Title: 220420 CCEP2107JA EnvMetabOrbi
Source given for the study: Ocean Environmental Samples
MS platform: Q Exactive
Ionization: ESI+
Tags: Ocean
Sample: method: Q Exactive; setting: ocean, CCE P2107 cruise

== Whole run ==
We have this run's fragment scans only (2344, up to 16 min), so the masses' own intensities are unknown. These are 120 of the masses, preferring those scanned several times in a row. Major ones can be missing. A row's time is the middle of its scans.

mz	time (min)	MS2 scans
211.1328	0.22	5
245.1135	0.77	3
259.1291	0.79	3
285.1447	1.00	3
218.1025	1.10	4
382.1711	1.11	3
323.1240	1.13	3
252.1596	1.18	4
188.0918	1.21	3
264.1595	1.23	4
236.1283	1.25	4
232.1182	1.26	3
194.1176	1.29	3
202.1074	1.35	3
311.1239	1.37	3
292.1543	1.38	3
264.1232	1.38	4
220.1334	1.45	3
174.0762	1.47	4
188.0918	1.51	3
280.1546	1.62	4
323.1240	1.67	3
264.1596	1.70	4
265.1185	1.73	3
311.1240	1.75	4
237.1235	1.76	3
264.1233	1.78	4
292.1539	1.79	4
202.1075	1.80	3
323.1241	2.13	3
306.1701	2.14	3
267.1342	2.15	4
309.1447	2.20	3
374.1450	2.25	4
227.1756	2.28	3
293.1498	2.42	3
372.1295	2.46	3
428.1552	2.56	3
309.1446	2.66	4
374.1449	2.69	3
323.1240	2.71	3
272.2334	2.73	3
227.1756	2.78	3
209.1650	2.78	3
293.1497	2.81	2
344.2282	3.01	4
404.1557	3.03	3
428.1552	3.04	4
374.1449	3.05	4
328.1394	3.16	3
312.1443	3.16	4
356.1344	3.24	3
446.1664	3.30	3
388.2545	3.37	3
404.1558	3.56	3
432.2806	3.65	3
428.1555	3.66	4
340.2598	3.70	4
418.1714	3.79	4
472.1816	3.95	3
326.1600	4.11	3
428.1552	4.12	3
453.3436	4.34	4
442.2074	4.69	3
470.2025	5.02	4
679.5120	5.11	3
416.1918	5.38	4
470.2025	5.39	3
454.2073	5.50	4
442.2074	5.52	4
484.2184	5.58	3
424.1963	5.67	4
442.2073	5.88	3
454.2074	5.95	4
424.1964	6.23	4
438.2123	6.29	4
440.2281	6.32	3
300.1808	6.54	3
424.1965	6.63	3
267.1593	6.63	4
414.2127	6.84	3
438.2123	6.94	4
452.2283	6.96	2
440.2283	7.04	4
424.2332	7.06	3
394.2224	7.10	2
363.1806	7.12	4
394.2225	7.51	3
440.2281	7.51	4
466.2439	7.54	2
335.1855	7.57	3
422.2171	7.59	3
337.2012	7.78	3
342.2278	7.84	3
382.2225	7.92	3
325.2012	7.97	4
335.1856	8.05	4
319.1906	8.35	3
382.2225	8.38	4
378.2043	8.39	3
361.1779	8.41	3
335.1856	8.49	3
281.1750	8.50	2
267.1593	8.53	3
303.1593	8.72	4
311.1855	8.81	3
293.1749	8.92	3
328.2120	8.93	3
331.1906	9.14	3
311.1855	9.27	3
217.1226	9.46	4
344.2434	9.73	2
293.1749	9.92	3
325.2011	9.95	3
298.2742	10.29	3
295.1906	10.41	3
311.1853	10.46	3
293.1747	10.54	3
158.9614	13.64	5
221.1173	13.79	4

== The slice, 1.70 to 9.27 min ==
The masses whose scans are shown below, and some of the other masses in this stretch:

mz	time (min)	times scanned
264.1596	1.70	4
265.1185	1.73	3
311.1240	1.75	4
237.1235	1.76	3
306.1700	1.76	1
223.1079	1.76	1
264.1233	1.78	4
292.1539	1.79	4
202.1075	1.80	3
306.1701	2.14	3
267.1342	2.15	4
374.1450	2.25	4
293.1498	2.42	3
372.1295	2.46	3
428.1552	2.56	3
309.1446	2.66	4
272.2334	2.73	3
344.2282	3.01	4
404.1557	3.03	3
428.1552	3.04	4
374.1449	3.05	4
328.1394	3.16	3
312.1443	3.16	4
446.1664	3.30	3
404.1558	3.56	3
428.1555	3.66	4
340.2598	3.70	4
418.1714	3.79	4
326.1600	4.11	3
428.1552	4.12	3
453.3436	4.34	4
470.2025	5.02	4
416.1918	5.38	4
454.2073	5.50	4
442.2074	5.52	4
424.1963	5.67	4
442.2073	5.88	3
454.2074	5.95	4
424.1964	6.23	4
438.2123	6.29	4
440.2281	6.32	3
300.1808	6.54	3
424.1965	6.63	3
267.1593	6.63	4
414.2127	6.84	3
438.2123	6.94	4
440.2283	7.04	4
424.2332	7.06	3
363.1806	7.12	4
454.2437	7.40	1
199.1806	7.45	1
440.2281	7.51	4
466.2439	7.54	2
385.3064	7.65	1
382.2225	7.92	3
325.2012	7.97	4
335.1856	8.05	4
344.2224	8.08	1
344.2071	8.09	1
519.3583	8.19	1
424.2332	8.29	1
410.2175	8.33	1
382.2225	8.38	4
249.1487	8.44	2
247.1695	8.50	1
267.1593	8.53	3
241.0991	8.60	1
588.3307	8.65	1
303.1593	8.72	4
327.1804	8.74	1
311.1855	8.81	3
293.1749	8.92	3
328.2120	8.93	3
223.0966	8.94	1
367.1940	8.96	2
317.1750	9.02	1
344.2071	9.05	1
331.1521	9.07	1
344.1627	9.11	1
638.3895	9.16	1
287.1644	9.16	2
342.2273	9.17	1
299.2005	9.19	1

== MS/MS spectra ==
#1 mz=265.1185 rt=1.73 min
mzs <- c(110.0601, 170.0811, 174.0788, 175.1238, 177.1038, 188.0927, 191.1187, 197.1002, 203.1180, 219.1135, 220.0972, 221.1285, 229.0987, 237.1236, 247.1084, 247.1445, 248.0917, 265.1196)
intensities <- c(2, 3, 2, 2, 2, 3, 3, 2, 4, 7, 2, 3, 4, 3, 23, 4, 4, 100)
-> The ion is C13H17N2O4+.
Peaks: m/z 110.0601 C6H8NO+; m/z 170.0811 C8H12NO3+ (loss of C5H5NO); m/z 175.1238 C11H15N2+ (loss of C2H2O4); m/z 188.0927 C8H14NO4+ (loss of C5H3N); m/z 191.1187 C11H15N2O+ (loss of C2H2O3); m/z 203.1180 C12H15N2O+ (loss of CH2O3); m/z 219.1135 C12H15N2O2+ (loss of CH2O2); m/z 220.0972 C12H14NO3+ (loss of CH3NO); m/z 221.1285 C12H17N2O2+ (loss of CO2); m/z 237.1236 C12H17N2O3+ (loss of CO); m/z 247.1084 C13H15N2O3+ (loss of H2O); m/z 248.0917 C13H14NO4+ (loss of NH3); m/z 265.1196 precursor

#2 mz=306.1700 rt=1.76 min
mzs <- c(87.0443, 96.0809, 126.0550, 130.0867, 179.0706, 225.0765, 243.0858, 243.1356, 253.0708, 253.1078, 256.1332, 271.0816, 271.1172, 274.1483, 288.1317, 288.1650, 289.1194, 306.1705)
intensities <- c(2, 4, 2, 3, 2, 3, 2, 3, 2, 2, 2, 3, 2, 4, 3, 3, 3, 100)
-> The ion is C17H24NO4+.
Peaks: m/z 87.0443 C4H7O2+; m/z 96.0809 C6H10N+; m/z 126.0550 C6H8NO2+; m/z 130.0867 C6H12NO2+; m/z 179.0706 C10H11O3+; m/z 256.1332 C16H18NO2+; m/z 306.1705 precursor

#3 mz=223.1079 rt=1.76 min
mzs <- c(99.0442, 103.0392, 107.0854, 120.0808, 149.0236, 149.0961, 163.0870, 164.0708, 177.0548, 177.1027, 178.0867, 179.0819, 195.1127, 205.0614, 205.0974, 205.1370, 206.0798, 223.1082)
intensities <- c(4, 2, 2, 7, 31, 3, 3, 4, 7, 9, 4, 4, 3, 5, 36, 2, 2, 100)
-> The ion is C11H15N2O3+.
Peaks: m/z 99.0442 C5H7O2+; m/z 103.0392 C4H7O3+; m/z 107.0854 C8H11+; m/z 120.0808 C8H10N+; m/z 149.0236 C8H5O3+ (loss of C3H10N2); m/z 149.0961 C10H13O+ (loss of CH2N2O2); m/z 163.0870 C9H11N2O+ (loss of C2H4O2); m/z 164.0708 C9H10NO2+ (loss of C2H5NO); m/z 177.0548 C10H9O3+ (loss of CH6N2); m/z 177.1027 C10H13N2O+ (loss of CH2O2); m/z 178.0867 C10H12NO2+ (loss of CH3NO); m/z 179.0819 C9H11N2O2+ (loss of C2H4O); m/z 195.1127 C10H15N2O2+ (loss of CO); m/z 205.0974 C11H13N2O2+ (loss of H2O); m/z 223.1082 precursor

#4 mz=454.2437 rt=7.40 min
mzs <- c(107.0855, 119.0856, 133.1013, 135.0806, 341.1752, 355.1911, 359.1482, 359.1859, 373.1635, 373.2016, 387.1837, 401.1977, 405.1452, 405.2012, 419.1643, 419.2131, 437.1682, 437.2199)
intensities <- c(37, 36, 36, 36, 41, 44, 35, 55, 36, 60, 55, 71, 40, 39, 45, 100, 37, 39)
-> The ion is C23H36NO8+.
Peaks: m/z 107.0855 C8H11+; m/z 119.0856 C9H11+; m/z 133.1013 C10H13+; m/z 135.0806 C9H11O+; m/z 341.1752 C21H25O4+; m/z 355.1911 C22H27O4+; m/z 359.1859 C21H27O5+; m/z 373.2016 C22H29O5+

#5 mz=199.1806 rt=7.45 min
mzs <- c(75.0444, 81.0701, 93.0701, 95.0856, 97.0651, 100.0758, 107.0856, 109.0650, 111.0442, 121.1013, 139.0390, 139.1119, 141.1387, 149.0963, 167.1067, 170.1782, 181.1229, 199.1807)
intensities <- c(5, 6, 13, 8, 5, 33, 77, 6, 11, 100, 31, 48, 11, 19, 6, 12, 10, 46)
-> C11H23N2O+; most likely C11H22N2O as [M+H]+. No structure assigned.
Peaks: m/z 81.0701 C6H9+; m/z 93.0701 C7H9+; m/z 95.0856 C7H11+; m/z 97.0651 C6H9O+; m/z 100.0758 C5H10NO+ (loss of C6H13N); m/z 107.0856 C8H11+; m/z 109.0650 C7H9O+; m/z 121.1013 C9H13+; m/z 139.1119 C9H15O+ (loss of C2H8N2); m/z 141.1387 C8H17N2+ (loss of C3H6O); m/z 199.1807 precursor

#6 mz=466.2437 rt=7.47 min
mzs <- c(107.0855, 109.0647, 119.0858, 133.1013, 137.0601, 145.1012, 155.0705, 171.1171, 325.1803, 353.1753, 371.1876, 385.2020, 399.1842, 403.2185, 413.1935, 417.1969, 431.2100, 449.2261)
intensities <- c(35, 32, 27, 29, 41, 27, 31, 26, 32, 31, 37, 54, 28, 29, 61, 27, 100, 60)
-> C24H36NO8+; most likely C24H32O8 as [M+NH4]+. No structure assigned.
Peaks: m/z 107.0855 C8H11+; m/z 109.0647 C7H9O+; m/z 119.0858 C9H11+; m/z 133.1013 C10H13+; m/z 137.0601 C8H9O2+; m/z 145.1012 C11H13+; m/z 155.0705 C8H11O3+; m/z 171.1171 C13H15+; m/z 325.1803 C21H25O3+; m/z 353.1753 C22H25O4+; m/z 385.2020 C23H29O5+

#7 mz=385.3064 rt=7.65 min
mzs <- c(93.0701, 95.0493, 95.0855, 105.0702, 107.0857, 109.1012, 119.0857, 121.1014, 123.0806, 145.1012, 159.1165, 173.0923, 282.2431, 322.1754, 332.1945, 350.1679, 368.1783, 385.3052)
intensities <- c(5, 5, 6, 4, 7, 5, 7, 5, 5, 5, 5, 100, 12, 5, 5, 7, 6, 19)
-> Candidate ion formulas, none certain: C21H41N2O4+, score 0.55. Top candidate: [M+H]+ of C21H40N2O4. Under C21H41N2O4+: assigned ions: 282.2431 C17H32NO2+, 173.0923 C7H13N2O3+, 159.1165 C12H15+, 145.1012 C11H13+, 123.0806 C8H11O+, 121.1014 C9H13+, 119.0857 C9H11+, 109.1012 C8H13+, 107.0857 C8H11+, 105.0702 C8H9+, 95.0855 C7H11+, 95.0493 C6H7O+, 93.0701 C7H9+.

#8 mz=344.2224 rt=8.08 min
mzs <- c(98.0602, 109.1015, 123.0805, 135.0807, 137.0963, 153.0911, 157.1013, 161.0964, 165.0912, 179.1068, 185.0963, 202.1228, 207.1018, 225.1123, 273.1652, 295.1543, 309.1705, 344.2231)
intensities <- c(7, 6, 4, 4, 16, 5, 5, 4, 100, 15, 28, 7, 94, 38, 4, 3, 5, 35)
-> Best ion formula, uncertain: C21H30NO3+.
Peaks: m/z 98.0602 C5H8NO+; m/z 109.1015 C8H13+; m/z 135.0807 C9H11O+; m/z 137.0963 C9H13O+; m/z 153.0911 C9H13O2+; m/z 157.1013 C12H13+; m/z 161.0964 C11H13O+; m/z 165.0912 C10H13O2+; m/z 179.1068 C11H15O2+; m/z 185.0963 C13H13O+; m/z 202.1228 C13H16NO+; m/z 207.1018 C12H15O3+; m/z 344.2231 precursor

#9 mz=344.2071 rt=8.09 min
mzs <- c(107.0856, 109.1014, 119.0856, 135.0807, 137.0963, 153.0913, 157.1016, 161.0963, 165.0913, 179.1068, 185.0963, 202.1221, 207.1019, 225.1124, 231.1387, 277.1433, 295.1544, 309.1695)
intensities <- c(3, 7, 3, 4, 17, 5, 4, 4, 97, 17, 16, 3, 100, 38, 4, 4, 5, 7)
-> The ion is C17H30NO6+. Likely class: Prenol lipids.
Peaks: m/z 109.1014 C8H13+; m/z 137.0963 C9H13O+; m/z 153.0913 C9H13O2+; m/z 157.1016 C12H13+; m/z 165.0913 C10H13O2+; m/z 179.1068 C11H15O2+; m/z 185.0963 C13H13O+; m/z 225.1124 C12H17O4+; m/z 231.1387 C15H19O2+; m/z 277.1433 C16H21O4+; m/z 295.1544 C16H23O5+; m/z 309.1695 C17H25O5+ (loss of H2O + NH3)

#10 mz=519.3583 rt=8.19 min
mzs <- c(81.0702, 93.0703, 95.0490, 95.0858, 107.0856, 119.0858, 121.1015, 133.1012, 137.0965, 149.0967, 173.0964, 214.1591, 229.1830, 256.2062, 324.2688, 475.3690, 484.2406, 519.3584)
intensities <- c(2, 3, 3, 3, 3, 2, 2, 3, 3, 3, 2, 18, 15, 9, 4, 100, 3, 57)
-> Best ion formula, uncertain: C33H47N2O3+.
Peaks: m/z 214.1591 C15H20N+; m/z 229.1830 C16H23N+•; m/z 256.2062 C18H26N+; m/z 475.3690 C32H47N2O+ (loss of CO2); m/z 519.3584 precursor

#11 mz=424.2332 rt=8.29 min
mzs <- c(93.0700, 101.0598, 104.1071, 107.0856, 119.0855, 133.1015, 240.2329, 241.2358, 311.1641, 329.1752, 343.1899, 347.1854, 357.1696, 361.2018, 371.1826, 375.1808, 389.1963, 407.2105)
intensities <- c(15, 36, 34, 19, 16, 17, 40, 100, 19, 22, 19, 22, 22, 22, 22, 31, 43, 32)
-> The ion is C22H34NO7+. Likely class: Prenol lipids.
Peaks: m/z 93.0700 C7H9+; m/z 101.0598 C5H9O2+; m/z 107.0856 C8H11+; m/z 119.0855 C9H11+; m/z 133.1015 C10H13+; m/z 240.2329 C15H30NO+; m/z 311.1641 C20H23O3+; m/z 329.1752 C20H25O4+; m/z 343.1899 C21H27O4+; m/z 347.1854 C20H27O5+ (loss of C2H7NO2); m/z 357.1696 C21H25O5+; m/z 361.2018 C21H29O5+ (loss of CH5NO2); m/z 375.1808 C21H27O6+; m/z 389.1963 C22H29O6+ (loss of H2O + NH3)

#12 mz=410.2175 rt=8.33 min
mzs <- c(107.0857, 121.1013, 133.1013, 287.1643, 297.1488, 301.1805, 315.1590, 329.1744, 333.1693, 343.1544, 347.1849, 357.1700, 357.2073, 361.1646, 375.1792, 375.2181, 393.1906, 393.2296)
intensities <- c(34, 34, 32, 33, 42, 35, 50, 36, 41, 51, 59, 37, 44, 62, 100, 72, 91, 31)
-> C21H32NO7+; most likely C21H28O7 as [M+NH4]+. No structure assigned.
Peaks: m/z 107.0857 C8H11+; m/z 121.1013 C9H13+; m/z 133.1013 C10H13+; m/z 287.1643 C18H23O3+; m/z 297.1488 C19H21O3+; m/z 301.1805 C19H25O3+; m/z 315.1590 C19H23O4+; m/z 329.1744 C20H25O4+; m/z 333.1693 C19H25O5+ (loss of C2H7NO2); m/z 343.1544 C20H23O5+; m/z 347.1849 C20H27O5+ (loss of CH5NO2); m/z 357.1700 C21H25O5+ (loss of 2 H2O + NH3); m/z 361.1646 C20H25O6+; m/z 393.1906 C21H29O7+ (loss of NH3)

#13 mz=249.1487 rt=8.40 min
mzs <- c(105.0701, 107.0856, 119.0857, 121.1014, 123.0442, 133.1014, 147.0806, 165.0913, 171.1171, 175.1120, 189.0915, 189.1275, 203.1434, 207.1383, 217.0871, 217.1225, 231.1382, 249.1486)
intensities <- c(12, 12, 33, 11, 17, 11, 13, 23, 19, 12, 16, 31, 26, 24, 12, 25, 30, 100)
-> The ion is C15H21O3+. This scan alone may not settle the call.
Peaks: m/z 105.0701 C8H9+; m/z 107.0856 C8H11+; m/z 119.0857 C9H11+; m/z 121.1014 C9H13+; m/z 123.0442 C7H7O2+; m/z 133.1014 C10H13+; m/z 147.0806 C10H11O+; m/z 165.0913 C10H13O2+ (loss of C5H8O); m/z 171.1171 C13H15+ (loss of C2H6O3); m/z 175.1120 C12H15O+ (loss of C3H6O2); m/z 189.0915 C12H13O2+ (loss of C3H8O); m/z 189.1275 C13H17O+ (loss of C2H4O2); m/z 203.1434 C14H19O+ (loss of CH2O2); m/z 207.1383 C13H19O2+ (loss of C2H2O); m/z 217.1225 C14H17O2+ (loss of CH4O); m/z 231.1382 C15H19O2+ (loss of H2O); m/z 249.1486 precursor

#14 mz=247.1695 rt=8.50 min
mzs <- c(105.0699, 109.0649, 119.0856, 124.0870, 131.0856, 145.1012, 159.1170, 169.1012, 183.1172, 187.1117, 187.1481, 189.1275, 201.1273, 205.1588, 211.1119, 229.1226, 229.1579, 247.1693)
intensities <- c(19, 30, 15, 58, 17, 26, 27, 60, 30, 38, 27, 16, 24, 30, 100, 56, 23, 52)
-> The ion is C16H23O2+.
Peaks: m/z 105.0699 C8H9+; m/z 109.0649 C7H9O+; m/z 119.0856 C9H11+; m/z 131.0856 C10H11+; m/z 145.1012 C11H13+; m/z 159.1170 C12H15+ (loss of C4H8O2); m/z 169.1012 C13H13+; m/z 183.1172 C14H15+; m/z 187.1117 C13H15O+ (loss of C3H8O); m/z 187.1481 C14H19+ (loss of C2H4O2); m/z 189.1275 C13H17O+ (loss of C3H6O); m/z 201.1273 C14H17O+ (loss of C2H6O); m/z 205.1588 C14H21O+ (loss of C2H2O); m/z 247.1693 precursor

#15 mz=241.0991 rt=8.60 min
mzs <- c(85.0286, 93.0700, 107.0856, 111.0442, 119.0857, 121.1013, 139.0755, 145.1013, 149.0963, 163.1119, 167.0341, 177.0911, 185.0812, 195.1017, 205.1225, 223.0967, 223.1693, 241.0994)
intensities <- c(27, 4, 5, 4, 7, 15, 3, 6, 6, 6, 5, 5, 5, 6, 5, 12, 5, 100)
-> Losses from the precursor: HCl to 205.1225. Fragments with one fitting formula: 163.1119 C11H15O+, 149.0963 C10H13O+, 145.1013 C11H13+, 139.0755 C8H11O2+, 121.1013 C9H13+, 119.0857 C9H11+, 111.0442 C6H7O2+, 107.0856 C8H11+, 93.0700 C7H9+, 85.0286 C4H5O2+.

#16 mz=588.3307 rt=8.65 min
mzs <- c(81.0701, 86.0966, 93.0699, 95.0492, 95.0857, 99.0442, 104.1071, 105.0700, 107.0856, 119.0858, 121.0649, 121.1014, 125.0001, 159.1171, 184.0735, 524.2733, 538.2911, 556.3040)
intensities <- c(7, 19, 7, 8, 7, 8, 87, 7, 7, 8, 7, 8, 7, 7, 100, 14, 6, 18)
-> Best ion formula, uncertain: C29H51NO9P+.
Peaks: m/z 81.0701 C6H9+; m/z 86.0966 C5H12N+; m/z 93.0699 C7H9+; m/z 95.0492 C6H7O+; m/z 95.0857 C7H11+; m/z 99.0442 C5H7O2+; m/z 104.1071 C5H14NO+; m/z 105.0700 C8H9+; m/z 107.0856 C8H11+; m/z 119.0858 C9H11+; m/z 121.0649 C8H9O+; m/z 121.1014 C9H13+; m/z 125.0001 C2H6O4P+; m/z 159.1171 C12H15+; m/z 184.0735 C5H15NO4P+; m/z 556.3040 C28H47NO8P+ (loss of CH4O)

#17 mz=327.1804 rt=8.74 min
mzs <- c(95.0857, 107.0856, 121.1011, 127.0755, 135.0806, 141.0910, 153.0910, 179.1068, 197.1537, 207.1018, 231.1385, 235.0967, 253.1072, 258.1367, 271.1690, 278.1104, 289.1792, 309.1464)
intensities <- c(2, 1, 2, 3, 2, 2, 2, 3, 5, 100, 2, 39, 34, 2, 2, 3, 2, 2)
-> C17H27O6+; most likely C17H26O6 as [M+H]+. No structure assigned.
Peaks: m/z 197.1537 C12H21O2+; m/z 207.1018 C12H15O3+; m/z 253.1072 C13H17O5+ (loss of C4H10O)

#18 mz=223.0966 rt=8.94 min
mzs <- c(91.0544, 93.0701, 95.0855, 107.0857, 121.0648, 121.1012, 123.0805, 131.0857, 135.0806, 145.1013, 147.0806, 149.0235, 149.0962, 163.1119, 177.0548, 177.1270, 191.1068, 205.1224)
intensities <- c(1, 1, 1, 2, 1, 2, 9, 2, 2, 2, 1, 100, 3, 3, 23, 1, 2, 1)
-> [M+H]+ of C12H14O4; a weak lead is Diethyl phthalate, CCOC(=O)c1ccccc1C(=O)OCC or something close to it.
Chance of each structure for C12H14O4 [M+H]+: 0.45 Diethyl phthalate, CCOC(=O)c1ccccc1C(=O)OCC; 0.55 something else
Peaks: m/z 123.0805 C8H11O+; m/z 149.0235 C8H5O3+ (loss of C4H10O); m/z 177.0548 C10H9O3+ (loss of C2H6O)

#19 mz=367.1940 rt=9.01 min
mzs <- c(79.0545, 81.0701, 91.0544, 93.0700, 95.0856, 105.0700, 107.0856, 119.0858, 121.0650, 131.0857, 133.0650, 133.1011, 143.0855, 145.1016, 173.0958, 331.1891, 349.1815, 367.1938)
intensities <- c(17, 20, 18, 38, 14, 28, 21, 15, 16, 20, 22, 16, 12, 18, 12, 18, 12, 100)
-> Candidate ion formulas, none certain: C20H31O4S+, score 0.63; C23H28ClN2+, score 0.26. Under C20H31O4S+: assigned ions: 173.0958 C12H13O+, 145.1016 C11H13+, 143.0855 C11H11+, 133.1011 C10H13+, 133.0650 C9H9O+, 131.0857 C10H11+, 121.0650 C8H9O+, 119.0858 C9H11+, 107.0856 C8H11+, 105.0700 C8H9+, 95.0856 C7H11+, 93.0700 C7H9+, 91.0544 C7H7+, 81.0701 C6H9+, 79.0545 C6H7+.

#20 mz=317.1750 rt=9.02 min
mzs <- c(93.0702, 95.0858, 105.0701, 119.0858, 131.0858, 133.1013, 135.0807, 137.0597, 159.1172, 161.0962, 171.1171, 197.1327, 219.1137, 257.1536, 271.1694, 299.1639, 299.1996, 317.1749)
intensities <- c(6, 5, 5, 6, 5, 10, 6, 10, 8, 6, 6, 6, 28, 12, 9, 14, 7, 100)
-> The ion is C19H25O4+.
Peaks: m/z 93.0702 C7H9+; m/z 95.0858 C7H11+; m/z 105.0701 C8H9+; m/z 119.0858 C9H11+; m/z 131.0858 C10H11+; m/z 133.1013 C10H13+; m/z 135.0807 C9H11O+; m/z 137.0597 C8H9O2+; m/z 159.1172 C12H15+; m/z 161.0962 C11H13O+; m/z 171.1171 C13H15+; m/z 197.1327 C15H17+; m/z 257.1536 C17H21O2+ (loss of C2H4O2); m/z 271.1694 C18H23O2+ (loss of CH2O2); m/z 299.1639 C19H23O3+ (loss of H2O); m/z 317.1749 precursor

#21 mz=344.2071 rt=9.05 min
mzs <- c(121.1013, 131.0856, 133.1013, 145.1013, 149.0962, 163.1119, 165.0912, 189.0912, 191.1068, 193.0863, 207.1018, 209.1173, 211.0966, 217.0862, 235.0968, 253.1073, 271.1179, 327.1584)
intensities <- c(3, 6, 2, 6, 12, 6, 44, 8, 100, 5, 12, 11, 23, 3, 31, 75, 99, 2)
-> C17H30NO6+; most likely C17H26O6 as [M+NH4]+. No structure assigned. Some main peaks are unassigned, so the spectrum may be mixed.

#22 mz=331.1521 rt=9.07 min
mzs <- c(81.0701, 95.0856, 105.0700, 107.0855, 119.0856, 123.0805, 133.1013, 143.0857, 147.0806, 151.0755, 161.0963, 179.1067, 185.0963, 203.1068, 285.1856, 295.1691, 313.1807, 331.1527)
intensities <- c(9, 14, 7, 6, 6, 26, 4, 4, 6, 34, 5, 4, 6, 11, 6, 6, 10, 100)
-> C17H24NaO5+; most likely C17H24O5 as [M+Na]+. No structure assigned.
Peaks: m/z 81.0701 C6H9+; m/z 95.0856 C7H11+; m/z 105.0700 C8H9+; m/z 107.0855 C8H11+; m/z 119.0856 C9H11+; m/z 123.0805 C8H11O+; m/z 133.1013 C10H13+; m/z 143.0857 C11H11+; m/z 147.0806 C10H11O+; m/z 151.0755 C9H11O2+; m/z 161.0963 C11H13O+; m/z 179.1067 C11H15O2+; m/z 185.0963 C13H13O+; m/z 203.1068 C13H15O2+; m/z 331.1527 precursor

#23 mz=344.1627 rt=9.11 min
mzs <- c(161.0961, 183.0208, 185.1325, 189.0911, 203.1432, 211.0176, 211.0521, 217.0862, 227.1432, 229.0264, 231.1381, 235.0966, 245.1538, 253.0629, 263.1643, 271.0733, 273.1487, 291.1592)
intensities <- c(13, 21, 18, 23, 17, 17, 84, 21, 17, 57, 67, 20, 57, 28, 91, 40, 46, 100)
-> Losses from the precursor: C2H8NO4P to 203.1432.

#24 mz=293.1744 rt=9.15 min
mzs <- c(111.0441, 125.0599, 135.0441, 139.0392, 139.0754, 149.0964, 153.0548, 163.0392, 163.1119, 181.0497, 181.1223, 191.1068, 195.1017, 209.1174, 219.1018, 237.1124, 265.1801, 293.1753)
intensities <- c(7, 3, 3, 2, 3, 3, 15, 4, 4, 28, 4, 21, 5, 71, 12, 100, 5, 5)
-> C17H25O4+; most likely C17H24O4 as [M+H]+. No structure assigned.
Peaks: m/z 111.0441 C6H7O2+; m/z 153.0548 C8H9O3+; m/z 163.0392 C9H7O3+; m/z 181.0497 C9H9O4+; m/z 181.1223 C11H17O2+; m/z 191.1068 C12H15O2+; m/z 195.1017 C11H15O3+ (loss of C6H10O); m/z 209.1174 C12H17O3+ (loss of C5H8O); m/z 219.1018 C13H15O3+ (loss of C4H10O); m/z 237.1124 C13H17O4+ (loss of C4H8); m/z 265.1801 C16H25O3+ (loss of CO); m/z 293.1753 precursor

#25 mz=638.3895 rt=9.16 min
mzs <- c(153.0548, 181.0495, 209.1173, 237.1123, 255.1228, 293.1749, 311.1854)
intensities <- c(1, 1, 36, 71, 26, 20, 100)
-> Best ion formula, uncertain: C34H56NO10+. Another ion of the same compound would help confirm this.
Peaks: m/z 209.1173 C12H17O3+; m/z 237.1123 C13H17O4+; m/z 255.1228 C13H19O5+; m/z 293.1749 C17H25O4+; m/z 311.1854 C17H27O5+

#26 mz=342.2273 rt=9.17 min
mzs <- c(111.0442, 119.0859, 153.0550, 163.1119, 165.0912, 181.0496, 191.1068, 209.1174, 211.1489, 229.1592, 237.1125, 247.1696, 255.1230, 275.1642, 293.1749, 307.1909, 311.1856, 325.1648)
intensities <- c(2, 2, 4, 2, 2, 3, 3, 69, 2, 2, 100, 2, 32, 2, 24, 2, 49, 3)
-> C18H32NO5+; most likely C18H28O5 as [M+NH4]+. No structure assigned.
Peaks: m/z 209.1174 C12H17O3+; m/z 255.1230 C13H19O5+ (loss of C5H13N); m/z 293.1749 C17H25O4+; m/z 311.1856 C17H27O5+ (loss of CH5N)

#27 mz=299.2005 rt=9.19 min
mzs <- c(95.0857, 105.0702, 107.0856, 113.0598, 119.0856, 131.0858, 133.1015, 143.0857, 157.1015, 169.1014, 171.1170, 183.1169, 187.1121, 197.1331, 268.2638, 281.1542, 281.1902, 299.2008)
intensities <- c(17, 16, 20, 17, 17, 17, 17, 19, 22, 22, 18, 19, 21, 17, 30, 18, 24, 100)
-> The ion is C20H27O2+.
Peaks: m/z 95.0857 C7H11+; m/z 105.0702 C8H9+; m/z 107.0856 C8H11+; m/z 113.0598 C6H9O2+; m/z 119.0856 C9H11+; m/z 131.0858 C10H11+; m/z 133.1015 C10H13+; m/z 143.0857 C11H11+; m/z 157.1015 C12H13+; m/z 169.1014 C13H13+; m/z 171.1170 C13H15+; m/z 183.1169 C14H15+; m/z 187.1121 C13H15O+; m/z 197.1331 C15H17+; m/z 281.1902 C20H25O+ (loss of H2O); m/z 299.2008 precursor

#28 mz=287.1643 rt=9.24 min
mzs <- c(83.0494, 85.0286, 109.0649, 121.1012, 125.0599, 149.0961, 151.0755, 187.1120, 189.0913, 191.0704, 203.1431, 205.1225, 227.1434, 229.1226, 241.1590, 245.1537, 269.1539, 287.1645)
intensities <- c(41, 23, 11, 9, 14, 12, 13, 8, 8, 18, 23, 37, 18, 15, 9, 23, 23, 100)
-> The ion is C18H23O3+.
Peaks: m/z 83.0494 C5H7O+; m/z 85.0286 C4H5O2+; m/z 109.0649 C7H9O+; m/z 121.1012 C9H13+; m/z 125.0599 C7H9O2+; m/z 149.0961 C10H13O+; m/z 151.0755 C9H11O2+; m/z 187.1120 C13H15O+; m/z 189.0913 C12H13O2+ (loss of C6H10O); m/z 191.0704 C11H11O3+ (loss of C7H12); m/z 203.1431 C14H19O+ (loss of C4H4O2); m/z 205.1225 C13H17O2+ (loss of C5H6O); m/z 227.1434 C16H19O+ (loss of C2H4O2); m/z 229.1226 C15H17O2+ (loss of C3H6O); m/z 241.1590 C17H21O+ (loss of CH2O2); m/z 245.1537 C16H21O2+ (loss of C2H2O); m/z 269.1539 C18H21O2+ (loss of H2O); m/z 287.1645 precursor

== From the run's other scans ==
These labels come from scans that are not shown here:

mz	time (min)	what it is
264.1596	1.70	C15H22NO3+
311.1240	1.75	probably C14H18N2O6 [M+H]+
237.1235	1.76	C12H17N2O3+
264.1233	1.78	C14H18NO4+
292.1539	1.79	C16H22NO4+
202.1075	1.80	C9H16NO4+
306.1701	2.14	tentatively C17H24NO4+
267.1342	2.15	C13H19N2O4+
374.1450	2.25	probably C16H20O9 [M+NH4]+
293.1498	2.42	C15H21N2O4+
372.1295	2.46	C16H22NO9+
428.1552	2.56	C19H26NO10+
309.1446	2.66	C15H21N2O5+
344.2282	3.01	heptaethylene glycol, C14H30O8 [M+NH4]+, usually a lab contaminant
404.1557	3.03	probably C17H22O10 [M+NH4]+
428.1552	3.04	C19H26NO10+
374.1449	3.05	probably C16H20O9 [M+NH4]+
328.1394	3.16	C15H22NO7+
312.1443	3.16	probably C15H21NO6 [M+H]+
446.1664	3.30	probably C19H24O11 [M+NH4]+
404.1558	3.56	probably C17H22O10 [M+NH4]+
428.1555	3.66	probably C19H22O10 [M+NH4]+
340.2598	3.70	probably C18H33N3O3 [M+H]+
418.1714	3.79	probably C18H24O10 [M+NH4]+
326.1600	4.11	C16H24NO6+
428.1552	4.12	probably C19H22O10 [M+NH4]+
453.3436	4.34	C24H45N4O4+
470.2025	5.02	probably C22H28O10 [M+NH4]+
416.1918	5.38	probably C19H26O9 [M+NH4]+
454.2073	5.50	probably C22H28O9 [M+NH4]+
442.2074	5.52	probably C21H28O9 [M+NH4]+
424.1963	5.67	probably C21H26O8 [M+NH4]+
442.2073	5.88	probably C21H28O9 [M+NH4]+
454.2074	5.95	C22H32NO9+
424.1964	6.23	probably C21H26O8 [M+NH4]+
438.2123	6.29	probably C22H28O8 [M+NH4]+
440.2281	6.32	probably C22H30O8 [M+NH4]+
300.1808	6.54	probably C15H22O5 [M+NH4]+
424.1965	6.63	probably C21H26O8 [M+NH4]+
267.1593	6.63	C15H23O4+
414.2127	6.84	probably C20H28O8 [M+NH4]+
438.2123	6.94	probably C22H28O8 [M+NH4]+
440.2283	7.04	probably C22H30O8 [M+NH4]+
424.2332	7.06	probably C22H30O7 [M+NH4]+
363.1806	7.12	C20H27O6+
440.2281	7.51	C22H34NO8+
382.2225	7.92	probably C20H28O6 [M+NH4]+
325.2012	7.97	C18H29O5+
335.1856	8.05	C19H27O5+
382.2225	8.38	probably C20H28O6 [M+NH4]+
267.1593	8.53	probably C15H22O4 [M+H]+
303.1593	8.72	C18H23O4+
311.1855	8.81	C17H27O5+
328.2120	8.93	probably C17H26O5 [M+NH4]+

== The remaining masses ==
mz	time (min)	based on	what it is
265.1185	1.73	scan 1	C13H17N2O4+
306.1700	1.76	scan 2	C17H24NO4+
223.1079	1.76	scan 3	C11H15N2O3+
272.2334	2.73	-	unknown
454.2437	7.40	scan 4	C23H36NO8+
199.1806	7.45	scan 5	probably C11H22N2O [M+H]+
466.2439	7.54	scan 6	probably C24H32O8 [M+NH4]+
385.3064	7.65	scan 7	unknown
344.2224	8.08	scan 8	tentatively C21H30NO3+
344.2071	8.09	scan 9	C17H30NO6+
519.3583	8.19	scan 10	tentatively C33H47N2O3+
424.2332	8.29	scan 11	C22H34NO7+
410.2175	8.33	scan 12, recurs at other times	probably C21H28O7 [M+NH4]+ (perhaps background, or a peak's tail)
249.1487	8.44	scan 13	probably C15H21O3+
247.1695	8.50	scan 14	C16H23O2+
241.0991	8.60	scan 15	unknown
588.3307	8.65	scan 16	tentatively C29H51NO9P+
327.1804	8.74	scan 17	probably C17H26O6 [M+H]+
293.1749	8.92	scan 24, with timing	probably [M+H-H2O]+ of the molecule that gives 328.2120 (C17H26O5)
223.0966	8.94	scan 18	tentatively Diethyl phthalate or an isomer, C12H14O4 [M+H]+, usually a lab contaminant
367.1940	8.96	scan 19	unknown
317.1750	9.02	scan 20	C19H25O4+
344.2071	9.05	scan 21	probably C17H26O6 [M+NH4]+ (the spectrum may be mixed)
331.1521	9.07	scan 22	probably C17H24O5 [M+Na]+
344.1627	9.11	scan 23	unknown
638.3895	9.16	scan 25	tentatively C34H56NO10+
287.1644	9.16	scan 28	C18H23O3+
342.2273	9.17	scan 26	probably C18H28O5 [M+NH4]+
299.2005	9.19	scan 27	C20H27O2+

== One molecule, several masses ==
- At 8.93 min, 2 masses probably come from one molecule, C17H26O5: 328.2120 [M+NH4]+ and 293.1749 [M+H-H2O]+.